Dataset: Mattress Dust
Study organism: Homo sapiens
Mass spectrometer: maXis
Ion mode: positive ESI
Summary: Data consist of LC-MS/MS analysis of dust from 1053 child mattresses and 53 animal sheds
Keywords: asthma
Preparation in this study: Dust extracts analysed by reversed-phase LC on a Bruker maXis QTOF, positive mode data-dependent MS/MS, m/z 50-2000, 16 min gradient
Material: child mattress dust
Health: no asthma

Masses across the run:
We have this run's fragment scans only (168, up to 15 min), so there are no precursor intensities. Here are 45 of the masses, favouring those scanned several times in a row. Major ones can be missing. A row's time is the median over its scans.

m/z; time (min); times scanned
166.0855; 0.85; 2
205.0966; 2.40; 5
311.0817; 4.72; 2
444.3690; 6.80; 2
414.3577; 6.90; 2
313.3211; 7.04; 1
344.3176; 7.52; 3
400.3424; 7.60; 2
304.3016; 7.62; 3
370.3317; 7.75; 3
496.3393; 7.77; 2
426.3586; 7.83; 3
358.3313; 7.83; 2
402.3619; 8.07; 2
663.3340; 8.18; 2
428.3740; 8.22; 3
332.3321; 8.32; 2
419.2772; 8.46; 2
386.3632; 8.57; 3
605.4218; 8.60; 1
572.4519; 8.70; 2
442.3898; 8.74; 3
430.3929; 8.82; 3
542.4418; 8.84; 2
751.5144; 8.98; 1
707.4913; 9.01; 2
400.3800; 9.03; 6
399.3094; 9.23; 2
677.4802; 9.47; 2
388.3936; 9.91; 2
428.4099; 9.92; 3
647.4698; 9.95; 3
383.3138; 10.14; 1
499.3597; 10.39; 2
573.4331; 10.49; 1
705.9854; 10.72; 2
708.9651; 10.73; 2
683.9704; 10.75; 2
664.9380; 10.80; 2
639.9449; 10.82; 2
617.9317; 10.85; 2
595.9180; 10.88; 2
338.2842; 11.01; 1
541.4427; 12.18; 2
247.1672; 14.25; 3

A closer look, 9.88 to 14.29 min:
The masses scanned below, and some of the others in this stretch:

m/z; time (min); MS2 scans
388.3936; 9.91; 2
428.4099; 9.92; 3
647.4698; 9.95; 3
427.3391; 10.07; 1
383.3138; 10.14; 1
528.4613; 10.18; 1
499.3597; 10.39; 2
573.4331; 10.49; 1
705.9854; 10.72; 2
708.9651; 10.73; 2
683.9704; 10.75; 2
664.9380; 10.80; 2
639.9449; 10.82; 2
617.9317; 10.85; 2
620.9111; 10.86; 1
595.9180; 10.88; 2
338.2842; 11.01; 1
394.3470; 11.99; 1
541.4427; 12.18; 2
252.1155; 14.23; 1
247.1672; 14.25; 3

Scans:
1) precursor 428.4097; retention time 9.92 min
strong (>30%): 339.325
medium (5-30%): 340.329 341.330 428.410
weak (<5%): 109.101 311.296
Ion C26H54NO3+, likely [M]+ of C26H54NO3; structure open. Estimated probability 0.81.
Chance of each structure for C26H54NO3 [M]+:
  CCCCCCCCCCCCCCCCCCCC(=O)OCC[N+](C)(C)CCO (in silico): 0.17
  not listed: 0.83
Peak assignments:
  339.325 C22H43O2+ (C4H11NO lost)
  428.410 C26H54NO3+ (precursor)

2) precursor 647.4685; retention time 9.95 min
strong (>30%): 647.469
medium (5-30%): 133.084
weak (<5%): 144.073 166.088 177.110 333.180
Ion C33H68NaO10+, likely [M+Na]+ of C33H68O10; structure open. This scan alone may not settle the call. Estimated probability 0.71.
Chance of each structure for C33H68O10 [M+Na]+:
  CCCCCCCCCCCCCCCOCCOCCOCCOCCOCCOCCOCCOCCOCCO: 0.15
  CCCCCCCCCCCCOCC(C)OCC(C)OCC(C)OCCOCCOCCOCCOCCOCCO: 0.06
  CCCCCCCCCCCCCOCCOCCOCCOCCOCCOCCOCCOCCOCCOCC: 0.05
  not listed: 0.74
Peak assignments:
  133.084 C6H13O3+
  177.110 C8H17O4+
  647.469 C33H68NaO10+ (precursor)

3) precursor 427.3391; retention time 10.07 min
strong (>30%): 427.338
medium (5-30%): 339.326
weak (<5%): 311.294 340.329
Tentatively 2-[2-[2-(2-pentadecoxyethoxy)ethoxy]ethoxy]ethanol, CCCCCCCCCCCCCCCOCCOCCOCCOCCO or a related isomer (C23H48O5, [M+Na]+). Estimated probability 0.63. Class: Organooxygen compounds. This ion alone may not settle the call.
Peak assignments:
  311.294 C20H39O2+
  339.326 C22H43O2+
  427.338 C23H48NaO5+ (precursor)

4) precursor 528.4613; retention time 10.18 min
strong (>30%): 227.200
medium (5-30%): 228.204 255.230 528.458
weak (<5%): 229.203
Ion C31H62NO5+, likely [M]+ of C31H62NO5; structure open. Estimated probability 0.79.
Chance of each structure for C31H62NO5 [M]+:
  bis(2-dodecanoyloxyethyl)-(2-hydroxyethyl)-methylazanium, CCCCCCCCCCCC(=O)OCC[N+](C)(CCO)CCOC(=O)CCCCCCCCCCC: 0.47
  not listed: 0.53
Peak assignments:
  227.200 C14H27O2+
  255.230 C16H31O2+
  528.458 C31H62NO5+ (precursor)

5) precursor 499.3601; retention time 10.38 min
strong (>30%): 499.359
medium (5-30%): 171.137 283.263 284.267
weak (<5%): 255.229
Ion C26H52NaO7+, likely [M+Na]+ of C26H52O7; structure open. Estimated probability 0.79. Class: Fatty Acyls.
Chance of each structure for C26H52O7 [M+Na]+:
  CCCCCCCCCCCCCCCC(=O)OCCOCCOCCOCCOCCO: 0.46
  CCCCCCCCOCCOCCOCCOCCOCCOC(=O)CCCCCCC: 0.07
  not listed: 0.47
Peak assignments:
  171.137 C10H19O2+
  255.229 C16H31O2+
  283.263 C18H35O2+
  499.359 C26H52NaO7+ (precursor)

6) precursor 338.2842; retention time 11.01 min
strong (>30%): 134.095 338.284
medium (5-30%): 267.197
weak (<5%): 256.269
[M+H]+ of C24H35N, probably CC(C)(C)CC(C)(C)c1ccc(Nc2ccc(C(C)(C)C)cc2)cc1. Estimated probability 0.70. Class: Benzene and substituted derivatives. This scan alone may not settle the call.
Chance of each structure for C24H35N [M+H]+:
  CC(C)(C)CC(C)(C)c1ccc(Nc2ccc(C(C)(C)C)cc2)cc1: 0.70
  not listed: 0.30
Peak assignments:
  134.095 C9H12N+
  338.284 C24H36N+ (precursor)

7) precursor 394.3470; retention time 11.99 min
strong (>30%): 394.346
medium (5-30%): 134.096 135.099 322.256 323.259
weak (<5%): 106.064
[M+H]+ of C28H43N, probably DODPA, CC(C)(C)CC(C)(C)c1ccc(Nc2ccc(C(C)(C)CC(C)(C)C)cc2)cc1. Estimated probability 0.70. Class: Benzene and substituted derivatives.
Chance of each structure for C28H43N [M+H]+:
  DODPA, CC(C)(C)CC(C)(C)c1ccc(Nc2ccc(C(C)(C)CC(C)(C)C)cc2)cc1: 0.70
  CCCCCC(C)(C)c1ccc(Nc2ccc(C(C)(C)CCCCC)cc2)cc1: 0.12
  CCC(C)(C)C(C)(C)c1ccc(Nc2ccc(C(C)(C)C(C)(C)CC)cc2)cc1: 0.04
  not listed: 0.14
Peak assignments:
  106.064 C7H8N+
  134.096 C9H12N+
  322.256 C23H32N+ (piece *C(C)(C)c1ccc(Nc2ccc(C(C)(C)CC(C)(C)C)cc2)cc1)
  394.346 C28H44N+ (precursor)

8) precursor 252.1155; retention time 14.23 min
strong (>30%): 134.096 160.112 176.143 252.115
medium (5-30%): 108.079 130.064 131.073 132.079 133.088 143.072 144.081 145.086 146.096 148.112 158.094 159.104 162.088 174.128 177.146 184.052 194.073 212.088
Ranked ion formulas (unconfirmed): C12H18N3OS+ 0.24.

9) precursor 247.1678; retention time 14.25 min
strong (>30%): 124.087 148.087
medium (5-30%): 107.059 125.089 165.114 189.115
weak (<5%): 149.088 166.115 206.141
Best ion formula, uncertain: C12H19N6+. Estimated probability 0.74.
Peak assignments:
  107.059 C6H7N2+
  124.087 C6H10N3+
  148.087 C8H10N3+ (C4H9N3 lost)
  165.114 C8H13N4+ (C4H6N2 lost)
  189.115 C10H13N4+ (C2H6N2 lost)

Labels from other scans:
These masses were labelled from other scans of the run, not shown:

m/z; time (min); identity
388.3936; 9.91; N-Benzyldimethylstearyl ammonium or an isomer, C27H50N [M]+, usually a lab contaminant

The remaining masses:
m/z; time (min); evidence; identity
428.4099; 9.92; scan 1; probably C26H54NO3 [M]+
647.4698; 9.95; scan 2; probably C33H68O10 [M+Na]+
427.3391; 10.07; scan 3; tentatively 2-[2-[2-(2-pentadecoxyethoxy)ethoxy]ethoxy]ethanol or an isomer, C23H48O5 [M+Na]+, usually a lab contaminant
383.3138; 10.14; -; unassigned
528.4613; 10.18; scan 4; probably C31H62NO5 [M]+
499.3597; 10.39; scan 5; probably C26H52O7 [M+Na]+
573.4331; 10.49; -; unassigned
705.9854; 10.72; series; likely an ethoxylated polymer, one of a series with steps of C2H4O
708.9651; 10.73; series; likely an ethoxylated polymer, one of a series with steps of C2H4O
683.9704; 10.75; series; likely an ethoxylated polymer, one of a series with steps of C2H4O
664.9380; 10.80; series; likely an ethoxylated polymer, one of a series with steps of C2H4O
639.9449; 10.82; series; likely an ethoxylated polymer, one of a series with steps of C2H4O
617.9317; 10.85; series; likely an ethoxylated polymer, one of a series with steps of C2H4O
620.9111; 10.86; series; likely an ethoxylated polymer, one of a series with steps of C2H4O
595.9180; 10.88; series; likely an ethoxylated polymer, one of a series with steps of C2H4O
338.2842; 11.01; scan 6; likely CC(C)(C)CC(C)(C)c1ccc(Nc2ccc(C(C)(C)C)cc2)cc1, C24H35N [M+H]+, usually a lab contaminant
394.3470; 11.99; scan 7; likely DODPA, C28H43N [M+H]+, usually a lab contaminant
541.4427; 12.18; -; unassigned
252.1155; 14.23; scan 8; unassigned
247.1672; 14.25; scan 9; tentatively C12H19N6+